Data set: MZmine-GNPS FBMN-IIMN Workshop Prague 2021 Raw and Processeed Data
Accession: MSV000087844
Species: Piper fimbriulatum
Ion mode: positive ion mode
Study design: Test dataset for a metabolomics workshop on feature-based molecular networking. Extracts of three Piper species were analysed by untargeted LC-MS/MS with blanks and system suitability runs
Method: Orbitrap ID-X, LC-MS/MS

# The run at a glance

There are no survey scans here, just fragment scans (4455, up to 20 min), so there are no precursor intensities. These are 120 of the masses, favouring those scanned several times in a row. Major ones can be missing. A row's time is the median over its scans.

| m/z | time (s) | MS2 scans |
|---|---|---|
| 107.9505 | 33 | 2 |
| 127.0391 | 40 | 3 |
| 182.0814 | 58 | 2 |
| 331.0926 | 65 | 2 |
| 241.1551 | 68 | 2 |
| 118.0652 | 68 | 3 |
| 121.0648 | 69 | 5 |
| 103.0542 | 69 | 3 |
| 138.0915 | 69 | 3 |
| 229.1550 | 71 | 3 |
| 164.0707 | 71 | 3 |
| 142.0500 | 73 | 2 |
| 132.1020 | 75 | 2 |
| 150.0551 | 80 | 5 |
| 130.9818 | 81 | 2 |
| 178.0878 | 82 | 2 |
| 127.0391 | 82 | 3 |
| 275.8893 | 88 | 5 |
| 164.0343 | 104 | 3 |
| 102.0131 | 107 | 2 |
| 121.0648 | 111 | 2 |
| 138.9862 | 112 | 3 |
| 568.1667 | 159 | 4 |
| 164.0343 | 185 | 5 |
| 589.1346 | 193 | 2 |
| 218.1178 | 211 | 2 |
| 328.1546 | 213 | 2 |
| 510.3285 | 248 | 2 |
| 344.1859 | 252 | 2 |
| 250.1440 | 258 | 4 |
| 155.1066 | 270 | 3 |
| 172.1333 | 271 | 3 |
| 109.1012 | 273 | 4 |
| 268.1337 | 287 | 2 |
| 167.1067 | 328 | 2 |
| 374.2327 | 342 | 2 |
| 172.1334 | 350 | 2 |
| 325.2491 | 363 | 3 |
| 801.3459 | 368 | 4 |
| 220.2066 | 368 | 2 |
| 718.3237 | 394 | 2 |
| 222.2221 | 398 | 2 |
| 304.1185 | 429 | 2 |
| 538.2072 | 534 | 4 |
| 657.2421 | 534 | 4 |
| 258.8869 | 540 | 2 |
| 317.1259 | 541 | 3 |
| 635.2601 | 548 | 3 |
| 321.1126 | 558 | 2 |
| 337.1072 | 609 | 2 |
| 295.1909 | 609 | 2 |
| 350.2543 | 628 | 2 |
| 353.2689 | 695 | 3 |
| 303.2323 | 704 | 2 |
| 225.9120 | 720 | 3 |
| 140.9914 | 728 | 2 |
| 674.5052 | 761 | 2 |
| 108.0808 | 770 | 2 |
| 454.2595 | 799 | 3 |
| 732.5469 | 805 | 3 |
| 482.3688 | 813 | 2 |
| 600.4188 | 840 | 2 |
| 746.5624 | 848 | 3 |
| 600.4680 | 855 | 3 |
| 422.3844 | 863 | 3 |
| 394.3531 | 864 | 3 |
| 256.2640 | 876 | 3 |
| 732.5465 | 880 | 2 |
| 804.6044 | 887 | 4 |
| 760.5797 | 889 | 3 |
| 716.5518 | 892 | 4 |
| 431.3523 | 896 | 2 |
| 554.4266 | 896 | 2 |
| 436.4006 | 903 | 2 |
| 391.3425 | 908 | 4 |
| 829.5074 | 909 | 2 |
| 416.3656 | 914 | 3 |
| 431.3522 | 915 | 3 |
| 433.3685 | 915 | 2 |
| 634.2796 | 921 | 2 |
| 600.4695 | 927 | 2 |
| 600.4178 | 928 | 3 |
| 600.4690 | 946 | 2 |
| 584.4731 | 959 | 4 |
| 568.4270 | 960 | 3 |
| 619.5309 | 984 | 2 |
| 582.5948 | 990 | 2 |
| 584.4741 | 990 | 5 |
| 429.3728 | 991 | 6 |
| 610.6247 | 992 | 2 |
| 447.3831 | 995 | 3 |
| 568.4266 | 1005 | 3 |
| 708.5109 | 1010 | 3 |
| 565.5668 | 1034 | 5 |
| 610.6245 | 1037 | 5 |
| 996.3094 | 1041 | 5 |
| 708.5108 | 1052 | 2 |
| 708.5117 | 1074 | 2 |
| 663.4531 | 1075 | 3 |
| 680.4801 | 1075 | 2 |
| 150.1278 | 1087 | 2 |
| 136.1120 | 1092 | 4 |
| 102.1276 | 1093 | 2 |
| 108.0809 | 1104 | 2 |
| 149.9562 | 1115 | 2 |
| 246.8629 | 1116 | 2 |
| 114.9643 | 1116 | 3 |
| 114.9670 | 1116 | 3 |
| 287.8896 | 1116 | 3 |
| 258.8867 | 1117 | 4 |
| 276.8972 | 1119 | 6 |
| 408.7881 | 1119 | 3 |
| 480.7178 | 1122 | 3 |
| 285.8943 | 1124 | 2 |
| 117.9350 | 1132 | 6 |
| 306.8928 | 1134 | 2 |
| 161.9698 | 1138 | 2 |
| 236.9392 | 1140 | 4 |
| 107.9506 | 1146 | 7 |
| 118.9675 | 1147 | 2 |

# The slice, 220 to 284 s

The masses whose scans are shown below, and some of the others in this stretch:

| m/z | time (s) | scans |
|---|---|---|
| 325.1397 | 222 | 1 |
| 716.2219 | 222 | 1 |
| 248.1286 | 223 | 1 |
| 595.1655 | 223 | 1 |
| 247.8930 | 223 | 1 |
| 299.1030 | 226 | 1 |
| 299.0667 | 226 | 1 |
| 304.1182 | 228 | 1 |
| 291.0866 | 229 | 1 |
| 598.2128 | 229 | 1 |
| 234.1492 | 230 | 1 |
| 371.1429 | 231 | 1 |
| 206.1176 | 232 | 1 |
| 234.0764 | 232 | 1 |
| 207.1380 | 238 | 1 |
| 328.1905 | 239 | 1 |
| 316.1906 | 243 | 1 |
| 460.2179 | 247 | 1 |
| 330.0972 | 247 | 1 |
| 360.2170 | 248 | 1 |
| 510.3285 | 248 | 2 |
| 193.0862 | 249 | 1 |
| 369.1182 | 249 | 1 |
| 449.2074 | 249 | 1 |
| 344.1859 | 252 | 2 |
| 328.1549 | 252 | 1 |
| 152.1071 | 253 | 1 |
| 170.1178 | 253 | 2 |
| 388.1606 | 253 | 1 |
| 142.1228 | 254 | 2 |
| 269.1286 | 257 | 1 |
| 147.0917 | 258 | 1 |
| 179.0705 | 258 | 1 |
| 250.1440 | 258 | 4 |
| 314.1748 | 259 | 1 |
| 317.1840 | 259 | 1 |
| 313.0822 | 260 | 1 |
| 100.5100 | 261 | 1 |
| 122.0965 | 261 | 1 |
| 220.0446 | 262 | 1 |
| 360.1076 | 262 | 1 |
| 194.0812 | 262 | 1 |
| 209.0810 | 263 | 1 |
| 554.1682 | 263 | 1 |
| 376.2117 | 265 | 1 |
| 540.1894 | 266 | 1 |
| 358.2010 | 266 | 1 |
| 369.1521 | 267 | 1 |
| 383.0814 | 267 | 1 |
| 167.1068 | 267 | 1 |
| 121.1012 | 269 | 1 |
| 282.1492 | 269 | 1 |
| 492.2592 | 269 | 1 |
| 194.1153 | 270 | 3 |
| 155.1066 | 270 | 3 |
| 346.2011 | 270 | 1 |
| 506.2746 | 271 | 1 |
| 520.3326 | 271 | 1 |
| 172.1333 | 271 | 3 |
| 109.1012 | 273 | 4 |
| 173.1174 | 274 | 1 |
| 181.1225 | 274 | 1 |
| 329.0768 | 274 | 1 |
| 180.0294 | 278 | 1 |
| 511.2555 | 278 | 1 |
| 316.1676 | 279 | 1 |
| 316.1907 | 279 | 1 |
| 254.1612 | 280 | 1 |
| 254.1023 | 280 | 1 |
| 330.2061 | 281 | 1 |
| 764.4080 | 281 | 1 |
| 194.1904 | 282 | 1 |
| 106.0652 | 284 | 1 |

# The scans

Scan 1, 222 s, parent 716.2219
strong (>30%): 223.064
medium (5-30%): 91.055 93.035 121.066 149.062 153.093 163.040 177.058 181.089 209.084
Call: No confident formula. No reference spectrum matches.

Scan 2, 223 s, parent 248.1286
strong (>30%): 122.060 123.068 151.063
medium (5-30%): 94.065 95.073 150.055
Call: Ion C14H18NO3+, likely [M+H]+ of C14H17NO3; structure open.
Peak assignments:
  151.063 = C8H9NO2+•
  150.055 = C8H8NO2+ (loss of C6H10O)
  123.068 = C7H9NO+•
  122.060 = C7H8NO+ (loss of C7H10O2)
  94.065 = C6H8N+ (loss of C8H10O3)
Possible structures for C14H17NO3 [M+H]+ (probability):
  Cc1ncc2c(c1O)C(C1CCCCC1=O)OC2 0.28
  C#CCOc1c(C)ncc2c1COC(C)(C)OC2 0.05
  something else 0.67

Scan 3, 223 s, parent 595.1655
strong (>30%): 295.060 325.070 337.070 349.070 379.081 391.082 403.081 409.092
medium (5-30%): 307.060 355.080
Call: Vicenin 2, C27H30O15, [M+H]+, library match (level 2). SMILES O=c1cc(-c2ccc(O)cc2)oc2c(C3OC(CO)C(O)C(O)C3O)c(O)c(C3OC(CO)C(O)C(O)C3O)c(O)c12.
Peak assignments:
  355.080 = C19H15O7+
  337.070 = C19H13O6+
  325.070 = C18H13O6+
  307.060 = C18H11O5+
  295.060 = C17H11O5+

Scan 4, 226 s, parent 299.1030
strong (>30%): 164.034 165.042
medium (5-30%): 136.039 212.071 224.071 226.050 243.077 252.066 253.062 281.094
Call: Ion C16H15N2O4+, likely [M+H]+ of C16H14N2O4; structure open.
Peak assignments:
  165.042 = C8H7NO3+•
  164.034 = C8H6NO3+ (loss of C8H9NO)
  136.039 = C7H6NO2+ (loss of C9H9NO2)

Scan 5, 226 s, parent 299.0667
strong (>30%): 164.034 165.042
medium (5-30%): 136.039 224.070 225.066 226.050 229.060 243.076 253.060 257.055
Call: Ion C15H11N2O5+, likely [M+H]+ of C15H10N2O5; structure open.
Peak assignments:
  257.055 = C13H9N2O4+ (loss of C2H2O)
  253.060 = C14H9N2O3+ (loss of CH2O2)
  243.076 = C13H11N2O3+ (loss of C2O2)
  229.060 = C12H9N2O3+ (loss of C3H2O2)
  226.050 = C13H8NO3+ (loss of C2H3NO2)
  225.066 = C13H9N2O2+ (loss of C2H2O3)
  224.070 = C14H10NO2+ (loss of CHNO3)
  165.042 = C8H7NO3+•
  164.034 = C8H6NO3+ (loss of C7H5NO2)
  136.039 = C7H6NO2+ (loss of C8H5NO3)

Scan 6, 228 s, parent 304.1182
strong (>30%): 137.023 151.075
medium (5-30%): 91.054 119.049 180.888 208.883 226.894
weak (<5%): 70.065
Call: Ion formula C16H18NO5+; adduct and structure open.
Peak assignments:
  151.075 = C9H11O2+ (loss of C7H7NO3)
  137.023 = C7H5O3+ (loss of C9H13NO2)
  119.049 = C8H7O+ (loss of C8H11NO4)
  91.054 = C7H7+
  70.065 = C4H8N+

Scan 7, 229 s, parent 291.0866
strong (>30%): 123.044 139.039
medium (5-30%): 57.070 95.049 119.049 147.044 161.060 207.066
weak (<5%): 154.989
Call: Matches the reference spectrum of epicatechin. Formula C15H14O6, ion [M+H]+, structure Oc1cc(O)c2c(c1)OC(c1ccc(O)c(O)c1)C(O)C2. Could also be 3`,4,4`,5,7-Pentahydroxyflavan (Oc1cc(O)c2c(c1)OC(c1ccc(O)c(O)c1)CC2O).
Peak assignments:
  161.060 = C10H9O2+ (loss of C5H6O4)
  147.044 = C9H7O2+ (loss of C6H8O4)
  139.039 = C7H7O3+ (loss of C8H8O3)
  123.044 = C7H7O2+ (loss of C8H8O4)
  119.049 = C8H7O+ (loss of C7H8O5)

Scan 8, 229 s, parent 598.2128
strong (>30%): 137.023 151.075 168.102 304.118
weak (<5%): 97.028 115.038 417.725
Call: Tentative composition C27H36NO14+.
Peak assignments:
  304.118 = C16H18NO5+
  168.102 = C9H14NO2+
  151.075 = C9H11O2+
  137.023 = C7H5O3+
  115.038 = C5H7O3+
  97.028 = C5H5O2+

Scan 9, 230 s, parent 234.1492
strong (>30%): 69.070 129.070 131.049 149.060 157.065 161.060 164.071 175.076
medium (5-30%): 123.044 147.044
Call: Ion formula C14H20NO2+; adduct and structure open.
Peak assignments:
  175.076 = C11H11O2+ (loss of C3H9N)
  164.071 = C9H10NO2+ (loss of C5H10)
  161.060 = C10H9O2+ (loss of C4H11N)
  157.065 = C11H9O+
  149.060 = C9H9O2+ (loss of C5H11N)
  147.044 = C9H7O2+ (loss of C5H13N)
  131.049 = C9H7O+ (loss of C5H13NO)
  129.070 = C10H9+ (loss of C4H11NO2)
  123.044 = C7H7O2+ (loss of C7H13N)
  69.070 = C5H9+ (loss of C9H11NO2)

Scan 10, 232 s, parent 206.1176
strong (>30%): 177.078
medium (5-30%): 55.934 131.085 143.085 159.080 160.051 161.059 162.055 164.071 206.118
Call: Ion C12H16NO2+, likely [M+H]+ of C12H15NO2; structure open.
Peak assignments:
  206.118 = C12H16NO2+ (precursor)
  177.078 = C10H11NO2+•
  164.071 = C9H10NO2+ (loss of C3H6)
  162.055 = C9H8NO2+ (loss of C3H8)
  161.059 = C10H9O2+ (loss of C2H7N)
  159.080 = C11H11O+ (loss of CH5NO)
  143.085 = C11H11+ (loss of CH5NO2)
  131.085 = C10H11+ (loss of C2H5NO2)
Possible structures for C12H15NO2 [M+H]+ (probability):
  CCCC1=NCCc2cc(O)c(O)cc21 (in silico) 0.12
  something else 0.88

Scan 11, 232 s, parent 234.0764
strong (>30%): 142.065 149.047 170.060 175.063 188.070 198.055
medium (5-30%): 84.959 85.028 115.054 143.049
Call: Ion C12H12NO4+, likely [M+H]+ of C12H11NO4; structure open.
Peak assignments:
  198.055 = C12H8NO2+ (loss of 2 H2O)
  188.070 = C11H10NO2+ (loss of CH2O2)
  175.063 = C10H9NO2+•
  170.060 = C11H8NO+ (loss of CH2O2 + H2O)
  149.047 = C8H7NO2+•
  143.049 = C10H7O+ (loss of C2H5NO3)
  142.065 = C10H8N+ (loss of C2H4O4)
  115.054 = C9H7+ (loss of C3H5NO4)
  85.028 = C4H5O2+ (loss of C8H7NO2)

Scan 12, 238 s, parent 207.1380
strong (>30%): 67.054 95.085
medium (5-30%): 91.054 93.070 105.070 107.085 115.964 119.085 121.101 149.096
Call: Ion formula C13H19O2+; adduct and structure open.
Peak assignments:
  149.096 = C10H13O+ (loss of C3H6O)
  121.101 = C9H13+ (loss of C4H6O2)
  119.085 = C9H11+ (loss of C4H8O2)
  107.085 = C8H11+ (loss of C5H8O2)
  105.070 = C8H9+ (loss of C5H10O2)
  95.085 = C7H11+ (loss of C6H8O2)
  93.070 = C7H9+ (loss of C6H10O2)
  91.054 = C7H7+ (loss of C6H12O2)
  67.054 = C5H7+ (loss of C8H12O2)

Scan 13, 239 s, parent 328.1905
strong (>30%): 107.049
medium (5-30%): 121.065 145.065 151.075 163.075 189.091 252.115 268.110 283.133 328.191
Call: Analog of Armepavine (COc1cc2c(cc1OC)C(Cc1ccc(O)cc1)N(C)CC2); mass difference +14.0157, +CH2. So [M+H]+ of C20H25NO3. Suggests one more CH2 (methylated form or homolog). The formula is firmer than the structure.
Peak assignments:
  328.191 = C20H26NO3+ (precursor)
  283.133 = C18H19O3+ (loss of C2H7N)
  252.115 = C17H16O2+•
  189.091 = C12H13O2+ (loss of C8H13NO)
  163.075 = C10H11O2+ (loss of C10H15NO)
  151.075 = C9H11O2+ (loss of C11H15NO)
  145.065 = C10H9O+ (loss of C10H17NO2)
  121.065 = C8H9O+
  107.049 = C7H7O+

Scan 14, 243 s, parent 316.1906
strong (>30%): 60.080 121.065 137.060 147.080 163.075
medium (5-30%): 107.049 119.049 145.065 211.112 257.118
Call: Ion formula C19H26NO3+; adduct and structure open.
Peak assignments:
  163.075 = C10H11O2+ (loss of C9H15NO)
  147.080 = C10H11O+ (loss of C9H15NO2)
  145.065 = C10H9O+ (loss of C9H17NO2)
  137.060 = C8H9O2+ (loss of C11H17NO)
  121.065 = C8H9O+ (loss of C11H17NO2)
  119.049 = C8H7O+ (loss of C11H19NO2)
  107.049 = C7H7O+
  60.080 = C3H10N+

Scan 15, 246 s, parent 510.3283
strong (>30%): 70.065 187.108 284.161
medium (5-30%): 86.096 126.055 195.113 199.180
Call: Ion C25H44N5O6+, likely [M+H]+ of C25H43N5O6; structure open.
Peak assignments:
  199.180 = C11H23N2O+
  195.113 = C10H15N2O2+
  187.108 = C8H15N2O3+
  126.055 = C6H8NO2+
  86.096 = C5H12N+
  70.065 = C4H8N+
Possible structures for C25H43N5O6 [M+H]+ (probability):
  CCC(C)C(N)C(=O)NC(C(=O)N1CCCC1C(=O)N1CCCC1C(=O)NC(C)C(=O)O)C(C)CC (in silico) 0.04
  CC(C)CC(N)C(=O)NC(CC(C)C)C(=O)N1CCCC1C(=O)N1CCCC1C(=O)NC(C)C(=O)O (in silico) 0.04
  CCC(C)C(NC(=O)C(N)CC(C)C)C(=O)N1CCCC1C(=O)N1CCCC1C(=O)NC(C)C(=O)O (in silico) 0.04
  something else 0.88

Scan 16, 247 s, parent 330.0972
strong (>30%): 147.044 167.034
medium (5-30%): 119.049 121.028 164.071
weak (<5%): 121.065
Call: Ion C17H16NO6+, likely [M+H]+ of C17H15NO6; structure open.
Peak assignments:
  167.034 = C8H7O4+ (loss of C9H9NO2)
  164.071 = C9H10NO2+ (loss of C8H6O4)
  147.044 = C9H7O2+ (loss of C8H9NO4)
  121.065 = C8H9O+
  121.028 = C7H5O2+
  119.049 = C8H7O+
Possible structures for C17H15NO6 [M+H]+ (probability):
  O=C(C=Cc1ccc(O)cc1)NC(C(=O)O)c1ccc(O)c(O)c1 (in silico) 0.18
  something else 0.82

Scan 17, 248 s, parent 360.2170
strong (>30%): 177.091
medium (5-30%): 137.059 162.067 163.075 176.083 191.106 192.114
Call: Tentative composition C21H30NO4+.
Peak assignments:
  192.114 = C12H16O2+•
  191.106 = C12H15O2+ (loss of C9H15NO2)
  177.091 = C11H13O2+ (loss of C10H17NO2)
  176.083 = C11H12O2+•
  163.075 = C10H11O2+ (loss of C11H19NO2)
  137.059 = C8H9O2+

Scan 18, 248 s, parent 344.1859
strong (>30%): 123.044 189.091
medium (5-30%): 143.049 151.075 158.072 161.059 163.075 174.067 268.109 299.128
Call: Ion formula C20H26NO4+; adduct and structure open.
Peak assignments:
  299.128 = C18H19O4+ (loss of C2H7N)
  189.091 = C12H13O2+ (loss of C8H13NO2)
  174.067 = C11H10O2+•
  163.075 = C10H11O2+ (loss of C10H15NO2)
  161.059 = C10H9O2+ (loss of C10H17NO2)
  151.075 = C9H11O2+ (loss of C11H15NO2)
  143.049 = C10H7O+
  123.044 = C7H7O2+

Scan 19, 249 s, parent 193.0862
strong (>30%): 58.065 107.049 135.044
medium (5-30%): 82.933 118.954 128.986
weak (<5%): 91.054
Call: Ion formula C11H13O3+; adduct and structure open.
Peak assignments:
  135.044 = C8H7O2+ (loss of C3H6O)
  107.049 = C7H7O+ (loss of C4H6O2)
  91.054 = C7H7+ (loss of C4H6O3)
Possible structures for C11H12O3 [M+H]+ (probability):
  Piperonyl acetone, CC(=O)CCc1ccc2c(c1)OCO2 0.35
  something else 0.65

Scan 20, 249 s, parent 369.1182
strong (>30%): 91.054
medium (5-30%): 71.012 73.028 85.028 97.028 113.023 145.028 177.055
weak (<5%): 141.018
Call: Ion formula C17H21O9+; adduct and structure open.
Peak assignments:
  177.055 = C10H9O3+ (loss of C7H12O6)
  145.028 = C9H5O2+
  141.018 = C6H5O4+
  113.023 = C5H5O3+
  97.028 = C5H5O2+
  91.054 = C7H7+
  85.028 = C4H5O2+
  73.028 = C3H5O2+
  71.012 = C3H3O2+

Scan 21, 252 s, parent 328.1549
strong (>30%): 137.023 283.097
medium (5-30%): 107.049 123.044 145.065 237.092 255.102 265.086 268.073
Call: Ion formula C19H22NO4+; adduct and structure open.

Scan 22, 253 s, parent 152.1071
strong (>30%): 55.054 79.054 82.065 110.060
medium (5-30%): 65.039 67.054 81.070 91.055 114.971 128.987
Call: Ion formula C9H14NO+; adduct and structure open.
Peak assignments:
  110.060 = C6H8NO+ (loss of C3H6)
  91.055 = C7H7+ (loss of C2H7NO)
  82.065 = C5H8N+ (loss of C4H6O)
  81.070 = C6H9+ (loss of C3H5NO)
  79.054 = C6H7+ (loss of C3H7NO)
  67.054 = C5H7+ (loss of C4H7NO)
  65.039 = C5H5+ (loss of C4H9NO)
  55.054 = C4H7+ (loss of C5H7NO)

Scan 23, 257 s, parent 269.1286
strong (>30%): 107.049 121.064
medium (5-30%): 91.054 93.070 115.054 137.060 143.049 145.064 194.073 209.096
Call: Ion formula C16H17N2O2+; adduct and structure open.
Peak assignments:
  209.096 = C15H13O+ (loss of CH4N2O)
  145.064 = C10H9O+ (loss of C6H8N2O)
  143.049 = C10H7O+ (loss of C6H10N2O)
  137.060 = C8H9O2+ (loss of C8H8N2)
  121.064 = C8H9O+ (loss of C8H8N2O)
  115.054 = C9H7+ (loss of C7H10N2O2)
  107.049 = C7H7O+ (loss of C9H10N2O)
  93.070 = C7H9+ (loss of C9H8N2O2)
  91.054 = C7H7+ (loss of C9H10N2O2)

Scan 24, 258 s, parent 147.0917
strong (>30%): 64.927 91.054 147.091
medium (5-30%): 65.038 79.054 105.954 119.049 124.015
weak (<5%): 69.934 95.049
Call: Ion C9H11N2+, likely [M+H]+ of C9H10N2; structure open.
Peak assignments:
  147.091 = C9H11N2+ (precursor)
  91.054 = C7H7+ (loss of C2H4N2)
  79.054 = C6H7+ (loss of C3H4N2)
  65.038 = C5H5+ (loss of C4H6N2)

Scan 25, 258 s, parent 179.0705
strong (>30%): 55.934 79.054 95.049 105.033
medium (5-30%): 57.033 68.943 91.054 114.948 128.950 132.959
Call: Ion C10H11O3+, likely [M+H]+ of C10H10O3; structure open.
Peak assignments:
  105.033 = C7H5O+ (loss of C3H6O2)
  95.049 = C6H7O+ (loss of C4H4O2)
  91.054 = C7H7+ (loss of C3H4O3)
  79.054 = C6H7+ (loss of C4H4O3)
  57.033 = C3H5O+ (loss of C7H6O2)

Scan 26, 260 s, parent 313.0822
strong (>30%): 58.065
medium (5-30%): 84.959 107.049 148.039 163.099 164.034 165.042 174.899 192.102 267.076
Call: Best formula C16H12N2O5 as [M+H]+; not identified further.
Peak assignments:
  267.076 = C15H11N2O3+ (loss of CH2O2)
  164.034 = C8H6NO3+ (loss of C8H7NO2)
  148.039 = C8H6NO2+ (loss of C8H7NO3)
  107.049 = C7H7O+

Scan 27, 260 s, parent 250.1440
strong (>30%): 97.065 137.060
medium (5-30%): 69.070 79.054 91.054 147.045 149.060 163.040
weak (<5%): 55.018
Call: Ion formula C14H20NO3+; adduct and structure open.
Peak assignments:
  147.045 = C9H7O2+ (loss of C5H13NO)
  137.060 = C8H9O2+ (loss of C6H11NO)
  97.065 = C6H9O+ (loss of C8H11NO2)
  91.054 = C7H7+ (loss of C7H13NO3)
  79.054 = C6H7+ (loss of C8H13NO3)
  69.070 = C5H9+ (loss of C9H11NO3)
  55.018 = C3H3O+ (loss of C11H17NO2)

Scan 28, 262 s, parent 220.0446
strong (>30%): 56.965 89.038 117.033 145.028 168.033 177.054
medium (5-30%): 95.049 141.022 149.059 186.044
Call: No confident formula. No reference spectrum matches.

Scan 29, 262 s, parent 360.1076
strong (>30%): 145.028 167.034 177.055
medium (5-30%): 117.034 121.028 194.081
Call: Tentative composition C18H18NO7+.
Peak assignments:
  194.081 = C10H12NO3+ (loss of C8H6O4)
  177.055 = C10H9O3+ (loss of C8H9NO4)
  167.034 = C8H7O4+ (loss of C10H11NO3)
  145.028 = C9H5O2+
  121.028 = C7H5O2+
  117.034 = C8H5O+

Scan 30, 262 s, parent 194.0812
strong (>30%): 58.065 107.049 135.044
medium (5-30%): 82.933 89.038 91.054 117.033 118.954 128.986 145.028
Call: Ion formula C10H12NO3+; adduct and structure open.
Peak assignments:
  145.028 = C9H5O2+
  135.044 = C8H7O2+ (loss of C2H5NO)
  117.033 = C8H5O+ (loss of C2H7NO2)
  107.049 = C7H7O+ (loss of C3H5NO2)
  91.054 = C7H7+ (loss of C3H5NO3)
  89.038 = C7H5+ (loss of C3H7NO3)
  58.065 = C3H8N+ (loss of C7H4O3)
Possible structures for C10H11NO3 [M+H]+ (probability):
  3-(3,4-dihydroxyphenyl)-N-methylprop-2-enamide, CNC(=O)C=Cc1ccc(O)c(O)c1 0.12
  something else 0.88

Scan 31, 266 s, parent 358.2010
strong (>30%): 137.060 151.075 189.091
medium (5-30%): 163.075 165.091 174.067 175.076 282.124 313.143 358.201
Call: Ion formula C21H28NO4+; adduct and structure open.
Peak assignments:
  358.201 = C21H28NO4+ (precursor)
  313.143 = C19H21O4+ (loss of C2H7N)
  189.091 = C12H13O2+ (loss of C9H15NO2)
  174.067 = C11H10O2+•
  165.091 = C10H13O2+ (loss of C11H15NO2)
  163.075 = C10H11O2+ (loss of C11H17NO2)
  151.075 = C9H11O2+
  137.060 = C8H9O2+

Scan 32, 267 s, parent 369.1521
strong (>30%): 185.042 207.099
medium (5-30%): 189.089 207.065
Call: Ion C16H26NaO8+, likely [M+Na]+ of C16H26O8; structure open.
Peak assignments:
  207.099 = C10H16NaO3+ (loss of C6H10O5)
  189.089 = C10H14NaO2+ (loss of C6H12O6)
  185.042 = C6H10NaO5+ (loss of C10H16O3)

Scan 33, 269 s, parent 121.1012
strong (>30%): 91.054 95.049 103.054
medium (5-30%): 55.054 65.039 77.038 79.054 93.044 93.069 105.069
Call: Ion formula C9H13+; adduct and structure open. Much of the strong signal is not assigned to this ion.

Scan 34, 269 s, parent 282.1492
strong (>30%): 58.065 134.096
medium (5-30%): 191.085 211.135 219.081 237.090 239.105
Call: Ion C18H20NO2+, likely [M]+ of C18H20NO2; structure open.
Peak assignments:
  237.090 = C16H13O2+ (loss of C2H7N)
  219.081 = C16H11O+
  211.135 = C15H17N+•
  191.085 = C15H11+ (loss of C3H9NO2)
  134.096 = C9H12N+ (loss of C9H8O2)
  58.065 = C3H8N+
Possible structures for C18H20NO2 [M]+ (probability):
  C[N+]1(C)CCc2cccc3c2C1Cc1ccc(O)c(O)c1-3 0.27
  C[N+]1(C)CCc2cc(O)c(O)c3c2C1Cc1ccccc1-3 (in silico) 0.05
  something else 0.68

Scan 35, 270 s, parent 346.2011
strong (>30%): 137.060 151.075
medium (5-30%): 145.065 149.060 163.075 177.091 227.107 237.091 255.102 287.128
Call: Ion formula C20H28NO4+; adduct and structure open.
Peak assignments:
  287.128 = C17H19O4+ (loss of C3H9N)
  227.107 = C15H15O2+ (loss of C5H13NO2)
  177.091 = C11H13O2+ (loss of C9H15NO2)
  163.075 = C10H11O2+ (loss of C10H17NO2)
  151.075 = C9H11O2+ (loss of C11H17NO2)
  149.060 = C9H9O2+ (loss of C11H19NO2)
  145.065 = C10H9O+
  137.060 = C8H9O2+

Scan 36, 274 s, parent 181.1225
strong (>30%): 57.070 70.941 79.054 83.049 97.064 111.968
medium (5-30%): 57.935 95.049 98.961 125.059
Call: Ion C11H17O2+, likely [M+H]+ of C11H16O2; structure open.
Peak assignments:
  125.059 = C7H9O2+ (loss of C4H8)
  97.064 = C6H9O+ (loss of C5H8O)
  95.049 = C6H7O+ (loss of C5H10O)
  83.049 = C5H7O+ (loss of C6H10O)
  79.054 = C6H7+ (loss of C5H10O2)
  57.070 = C4H9+ (loss of C7H8O2)

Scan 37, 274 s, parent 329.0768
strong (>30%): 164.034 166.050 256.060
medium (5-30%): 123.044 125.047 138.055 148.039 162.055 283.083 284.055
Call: Tentative composition C16H13N2O6+.
Peak assignments:
  284.055 = C15H10NO5+ (loss of CH3NO)
  256.060 = C14H10NO4+ (loss of C2H3NO2)
  166.050 = C8H8NO3+ (loss of C8H5NO3)
  164.034 = C8H6NO3+ (loss of C8H7NO3)
  162.055 = C9H8NO2+ (loss of C7H5NO4)
  148.039 = C8H6NO2+ (loss of C8H7NO4)
  138.055 = C7H8NO2+ (loss of C9H5NO4)
  123.044 = C7H7O2+
Possible structures for C16H12N2O6 [M+H]+ (probability):
  O=C1c2c(ccc(O)c2O)CN1N1Cc2ccc(O)c(O)c2C1=O 0.13
  Oc1cc2[nH]cc(OOc3c[nH]c4cc(O)c(O)cc34)c2cc1O (in silico) 0.04
  something else 0.83

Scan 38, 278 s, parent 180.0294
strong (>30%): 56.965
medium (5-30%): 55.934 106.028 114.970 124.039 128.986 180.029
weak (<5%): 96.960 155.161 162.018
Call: Likely inorganic or metal-containing ion.

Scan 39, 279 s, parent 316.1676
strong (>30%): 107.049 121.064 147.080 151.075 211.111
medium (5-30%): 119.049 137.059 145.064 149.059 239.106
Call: By mass alone: 121.064 C8H9O+, 107.049 C7H7O+. Formula candidates: C15H27NO4P+ 0.14. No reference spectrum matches.

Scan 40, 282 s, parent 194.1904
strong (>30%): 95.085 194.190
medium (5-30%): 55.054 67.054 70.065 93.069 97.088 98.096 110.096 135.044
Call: Ion formula C13H24N+; adduct and structure open.
Peak assignments:
  194.190 = C13H24N+ (precursor)
  110.096 = C7H12N+ (loss of C6H12)
  98.096 = C6H12N+ (loss of C7H12)
  95.085 = C7H11+ (loss of C6H13N)
  93.069 = C7H9+ (loss of C6H15N)
  70.065 = C4H8N+ (loss of C9H16)
  67.054 = C5H7+ (loss of C8H17N)
  55.054 = C4H7+ (loss of C9H17N)

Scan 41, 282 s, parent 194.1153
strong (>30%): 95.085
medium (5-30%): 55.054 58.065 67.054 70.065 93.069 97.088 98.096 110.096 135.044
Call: Ion formula C9H17NNaO2+; adduct and structure open. Another ion of the same compound would help confirm this.
Peak assignments:
  110.096 = C7H12N+ (loss of C2H5NaO2)
  98.096 = C6H12N+ (loss of C3H5NaO2)
  95.085 = C7H11+ (loss of C2H6NNaO2)
  93.069 = C7H9+
  70.065 = C4H8N+ (loss of C5H9NaO2)
  67.054 = C5H7+ (loss of C4H10NNaO2)
  58.065 = C3H8N+ (loss of C6H9NaO2)
  55.054 = C4H7+ (loss of C5H10NNaO2)

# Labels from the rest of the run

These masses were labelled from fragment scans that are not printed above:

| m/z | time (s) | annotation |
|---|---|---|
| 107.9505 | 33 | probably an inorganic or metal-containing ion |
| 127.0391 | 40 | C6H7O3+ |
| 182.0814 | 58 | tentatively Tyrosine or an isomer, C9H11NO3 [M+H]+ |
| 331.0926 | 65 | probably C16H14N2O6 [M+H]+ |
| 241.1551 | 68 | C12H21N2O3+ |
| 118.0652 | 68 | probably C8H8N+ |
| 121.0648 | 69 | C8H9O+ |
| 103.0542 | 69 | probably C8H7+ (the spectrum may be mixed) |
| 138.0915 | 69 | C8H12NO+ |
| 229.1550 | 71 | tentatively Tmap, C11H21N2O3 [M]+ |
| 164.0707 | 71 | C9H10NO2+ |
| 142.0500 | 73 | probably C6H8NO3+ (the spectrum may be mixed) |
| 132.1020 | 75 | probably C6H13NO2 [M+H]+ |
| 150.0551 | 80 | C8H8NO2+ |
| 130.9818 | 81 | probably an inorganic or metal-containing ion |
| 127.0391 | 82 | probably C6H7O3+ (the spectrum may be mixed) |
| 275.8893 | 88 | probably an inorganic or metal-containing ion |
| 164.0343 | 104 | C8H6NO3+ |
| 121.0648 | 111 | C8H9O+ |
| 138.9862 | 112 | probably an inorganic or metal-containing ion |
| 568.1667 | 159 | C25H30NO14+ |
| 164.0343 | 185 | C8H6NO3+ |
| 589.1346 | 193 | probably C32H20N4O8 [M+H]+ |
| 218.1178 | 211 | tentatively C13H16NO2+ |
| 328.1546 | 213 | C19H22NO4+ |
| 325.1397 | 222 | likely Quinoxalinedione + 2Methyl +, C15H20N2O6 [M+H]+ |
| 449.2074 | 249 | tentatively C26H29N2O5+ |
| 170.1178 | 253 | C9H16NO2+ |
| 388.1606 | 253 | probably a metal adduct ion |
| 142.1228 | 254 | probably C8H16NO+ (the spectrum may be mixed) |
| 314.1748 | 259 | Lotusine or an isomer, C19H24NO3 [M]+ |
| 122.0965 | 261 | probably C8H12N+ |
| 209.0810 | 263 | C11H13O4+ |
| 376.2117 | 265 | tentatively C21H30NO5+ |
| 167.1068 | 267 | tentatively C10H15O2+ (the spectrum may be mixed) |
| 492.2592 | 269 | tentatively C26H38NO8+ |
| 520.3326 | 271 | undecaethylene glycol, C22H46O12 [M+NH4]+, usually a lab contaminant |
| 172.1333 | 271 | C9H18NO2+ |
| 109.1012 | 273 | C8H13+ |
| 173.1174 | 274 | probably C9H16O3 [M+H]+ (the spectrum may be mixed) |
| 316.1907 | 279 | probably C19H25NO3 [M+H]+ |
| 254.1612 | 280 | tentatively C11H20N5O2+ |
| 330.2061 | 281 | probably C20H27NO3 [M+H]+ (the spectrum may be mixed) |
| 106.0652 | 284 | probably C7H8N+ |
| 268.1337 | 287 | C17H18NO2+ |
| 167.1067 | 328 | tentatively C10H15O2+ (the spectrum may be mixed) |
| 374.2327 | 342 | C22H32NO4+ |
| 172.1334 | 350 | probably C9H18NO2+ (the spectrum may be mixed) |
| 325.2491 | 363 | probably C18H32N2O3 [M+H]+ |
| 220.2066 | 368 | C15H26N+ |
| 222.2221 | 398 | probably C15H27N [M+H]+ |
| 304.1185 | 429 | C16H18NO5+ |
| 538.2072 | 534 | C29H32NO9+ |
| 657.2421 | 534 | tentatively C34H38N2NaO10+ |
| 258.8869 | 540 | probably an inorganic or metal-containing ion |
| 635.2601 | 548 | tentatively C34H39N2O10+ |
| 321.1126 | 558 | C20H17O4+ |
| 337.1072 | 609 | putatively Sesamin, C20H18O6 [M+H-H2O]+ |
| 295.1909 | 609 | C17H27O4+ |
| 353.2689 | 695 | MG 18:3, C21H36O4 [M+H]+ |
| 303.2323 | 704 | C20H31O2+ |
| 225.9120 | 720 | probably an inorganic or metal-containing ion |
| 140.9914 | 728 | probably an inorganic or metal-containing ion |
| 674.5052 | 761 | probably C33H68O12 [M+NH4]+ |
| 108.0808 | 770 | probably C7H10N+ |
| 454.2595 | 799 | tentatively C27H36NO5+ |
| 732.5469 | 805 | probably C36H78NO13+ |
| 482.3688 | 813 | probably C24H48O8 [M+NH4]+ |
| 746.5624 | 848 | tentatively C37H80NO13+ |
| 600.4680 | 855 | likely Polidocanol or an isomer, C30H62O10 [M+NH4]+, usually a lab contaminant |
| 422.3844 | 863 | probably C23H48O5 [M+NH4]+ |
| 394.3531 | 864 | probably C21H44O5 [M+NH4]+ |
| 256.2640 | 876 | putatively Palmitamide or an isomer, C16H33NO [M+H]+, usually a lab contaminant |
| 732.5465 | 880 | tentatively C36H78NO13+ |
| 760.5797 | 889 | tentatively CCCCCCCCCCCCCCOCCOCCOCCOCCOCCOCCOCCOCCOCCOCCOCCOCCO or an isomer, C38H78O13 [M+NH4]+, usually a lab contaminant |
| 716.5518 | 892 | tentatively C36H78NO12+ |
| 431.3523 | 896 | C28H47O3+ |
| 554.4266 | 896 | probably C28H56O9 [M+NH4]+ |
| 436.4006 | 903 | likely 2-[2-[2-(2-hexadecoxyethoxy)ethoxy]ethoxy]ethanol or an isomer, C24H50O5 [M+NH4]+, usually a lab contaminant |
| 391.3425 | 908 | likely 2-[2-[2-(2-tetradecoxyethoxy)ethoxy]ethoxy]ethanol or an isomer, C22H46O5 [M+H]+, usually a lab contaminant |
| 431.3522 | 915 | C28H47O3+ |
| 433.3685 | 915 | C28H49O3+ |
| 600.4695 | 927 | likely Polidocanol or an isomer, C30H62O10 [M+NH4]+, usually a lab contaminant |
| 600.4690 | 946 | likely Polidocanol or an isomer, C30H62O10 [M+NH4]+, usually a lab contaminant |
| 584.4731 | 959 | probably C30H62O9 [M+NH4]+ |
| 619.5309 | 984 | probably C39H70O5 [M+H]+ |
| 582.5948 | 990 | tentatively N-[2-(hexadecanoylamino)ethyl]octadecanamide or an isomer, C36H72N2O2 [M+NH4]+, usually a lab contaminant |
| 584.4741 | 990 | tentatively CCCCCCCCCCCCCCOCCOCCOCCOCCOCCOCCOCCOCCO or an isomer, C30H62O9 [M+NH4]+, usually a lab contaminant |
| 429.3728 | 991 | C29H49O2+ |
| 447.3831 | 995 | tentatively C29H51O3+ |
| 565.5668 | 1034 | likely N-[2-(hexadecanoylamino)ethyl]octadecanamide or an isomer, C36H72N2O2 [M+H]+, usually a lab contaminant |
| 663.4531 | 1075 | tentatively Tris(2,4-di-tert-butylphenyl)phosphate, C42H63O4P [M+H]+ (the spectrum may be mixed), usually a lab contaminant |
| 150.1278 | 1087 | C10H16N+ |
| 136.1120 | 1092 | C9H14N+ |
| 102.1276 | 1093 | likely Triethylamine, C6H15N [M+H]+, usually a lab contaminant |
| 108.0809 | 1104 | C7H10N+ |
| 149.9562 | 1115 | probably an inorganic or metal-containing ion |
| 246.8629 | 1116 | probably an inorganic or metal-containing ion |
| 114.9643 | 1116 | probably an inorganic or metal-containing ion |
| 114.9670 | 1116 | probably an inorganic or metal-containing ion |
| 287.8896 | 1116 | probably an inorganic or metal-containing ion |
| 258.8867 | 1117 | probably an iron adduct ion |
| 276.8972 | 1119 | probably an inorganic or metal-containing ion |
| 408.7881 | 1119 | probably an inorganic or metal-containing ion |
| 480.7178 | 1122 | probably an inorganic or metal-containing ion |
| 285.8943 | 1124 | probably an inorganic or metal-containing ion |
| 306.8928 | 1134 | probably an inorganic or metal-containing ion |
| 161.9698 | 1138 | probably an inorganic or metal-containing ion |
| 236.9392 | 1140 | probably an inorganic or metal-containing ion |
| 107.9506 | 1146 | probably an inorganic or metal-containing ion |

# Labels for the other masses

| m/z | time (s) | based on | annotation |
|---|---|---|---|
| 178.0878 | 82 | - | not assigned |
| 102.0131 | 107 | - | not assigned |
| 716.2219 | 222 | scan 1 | not assigned |
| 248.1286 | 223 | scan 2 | probably C14H17NO3 [M+H]+ |
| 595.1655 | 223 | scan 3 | putatively Vicenin 2, C27H30O15 [M+H]+ |
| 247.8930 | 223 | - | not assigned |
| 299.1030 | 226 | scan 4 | probably C16H14N2O4 [M+H]+ |
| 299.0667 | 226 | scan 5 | probably C15H10N2O5 [M+H]+ |
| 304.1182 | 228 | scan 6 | C16H18NO5+ |
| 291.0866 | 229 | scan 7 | putatively epicatechin or an isomer, C15H14O6 [M+H]+ |
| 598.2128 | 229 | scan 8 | tentatively C27H36NO14+ |
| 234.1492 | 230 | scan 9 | C14H20NO2+ |
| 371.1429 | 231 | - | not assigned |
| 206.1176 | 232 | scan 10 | probably C12H15NO2 [M+H]+ |
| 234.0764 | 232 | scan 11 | probably C12H11NO4 [M+H]+ |
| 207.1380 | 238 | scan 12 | C13H19O2+ |
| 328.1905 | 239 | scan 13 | probably C20H25NO3 [M+H]+ |
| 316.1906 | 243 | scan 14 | C19H26NO3+ |
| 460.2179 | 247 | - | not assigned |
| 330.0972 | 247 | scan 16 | probably C17H15NO6 [M+H]+ |
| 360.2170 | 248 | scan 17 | tentatively C21H30NO4+ |
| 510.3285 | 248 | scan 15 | probably C25H43N5O6 [M+H]+ |
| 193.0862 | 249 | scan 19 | C11H13O3+ |
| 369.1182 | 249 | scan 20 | C17H21O9+ |
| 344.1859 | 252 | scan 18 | C20H26NO4+ |
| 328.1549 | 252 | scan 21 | probably C19H22NO4+ |
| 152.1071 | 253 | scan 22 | C9H14NO+ |
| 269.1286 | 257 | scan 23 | C16H17N2O2+ |
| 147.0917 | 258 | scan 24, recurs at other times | probably C9H10N2 [M+H]+ (perhaps background, or a peak's tail) |
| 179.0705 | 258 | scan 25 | probably C10H10O3 [M+H]+ |
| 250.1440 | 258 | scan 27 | C14H20NO3+ |
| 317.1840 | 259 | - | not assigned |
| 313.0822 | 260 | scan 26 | probably C16H12N2O5 [M+H]+ |
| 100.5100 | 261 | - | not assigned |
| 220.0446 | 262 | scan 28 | not assigned |
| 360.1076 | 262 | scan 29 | tentatively C18H18NO7+ |
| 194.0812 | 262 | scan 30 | C10H12NO3+ |
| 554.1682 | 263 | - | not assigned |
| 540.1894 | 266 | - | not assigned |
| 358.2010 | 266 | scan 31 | C21H28NO4+ |
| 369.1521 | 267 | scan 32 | probably C16H26O8 [M+Na]+ |
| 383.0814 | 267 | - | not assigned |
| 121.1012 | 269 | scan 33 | probably C9H13+ (the spectrum may be mixed) |
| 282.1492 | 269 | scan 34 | probably C18H20NO2 [M]+ |
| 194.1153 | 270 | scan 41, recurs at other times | probably C9H17NNaO2+ (perhaps background, or a peak's tail) |
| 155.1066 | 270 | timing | probably [M+H-H2O]+ of the molecule that gives 173.1174 (C9H16O3) |
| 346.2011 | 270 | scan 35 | C20H28NO4+ |
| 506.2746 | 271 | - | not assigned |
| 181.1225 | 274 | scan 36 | probably C11H16O2 [M+H]+ |
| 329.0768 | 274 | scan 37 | tentatively C16H13N2O6+ |
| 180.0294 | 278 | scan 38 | probably an inorganic or metal-containing ion |
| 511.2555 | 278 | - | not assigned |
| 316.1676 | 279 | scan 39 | not assigned |
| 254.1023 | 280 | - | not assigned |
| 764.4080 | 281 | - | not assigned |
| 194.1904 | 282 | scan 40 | C13H24N+ |
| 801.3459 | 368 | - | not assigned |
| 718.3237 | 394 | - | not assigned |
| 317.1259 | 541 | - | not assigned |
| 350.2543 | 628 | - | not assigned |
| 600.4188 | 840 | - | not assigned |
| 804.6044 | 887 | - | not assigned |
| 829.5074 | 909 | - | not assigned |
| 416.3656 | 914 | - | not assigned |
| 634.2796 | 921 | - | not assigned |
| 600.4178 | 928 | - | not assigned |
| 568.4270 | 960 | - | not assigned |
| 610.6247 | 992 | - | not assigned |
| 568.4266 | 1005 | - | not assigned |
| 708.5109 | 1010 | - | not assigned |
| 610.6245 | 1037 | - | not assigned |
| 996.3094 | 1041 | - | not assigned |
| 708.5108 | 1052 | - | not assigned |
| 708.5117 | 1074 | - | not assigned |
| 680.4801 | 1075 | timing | probably [M+NH4]+ of the molecule that gives 663.4531 (tentatively Tris(2,4-di-tert-butylphenyl)phosphate), usually a lab contaminant |
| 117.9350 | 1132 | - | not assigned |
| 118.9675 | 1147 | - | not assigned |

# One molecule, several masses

- At 274 s, 2 masses probably come from one molecule, C9H16O3: 173.1174 [M+H]+ and 155.1066 [M+H-H2O]+.
- At 1075 s, 2 masses probably come from one molecule, tentatively Tris(2,4-di-tert-butylphenyl)phosphate (C42H63O4P), usually a lab contaminant: 663.4531 [M+H]+ and 680.4801 [M+NH4]+.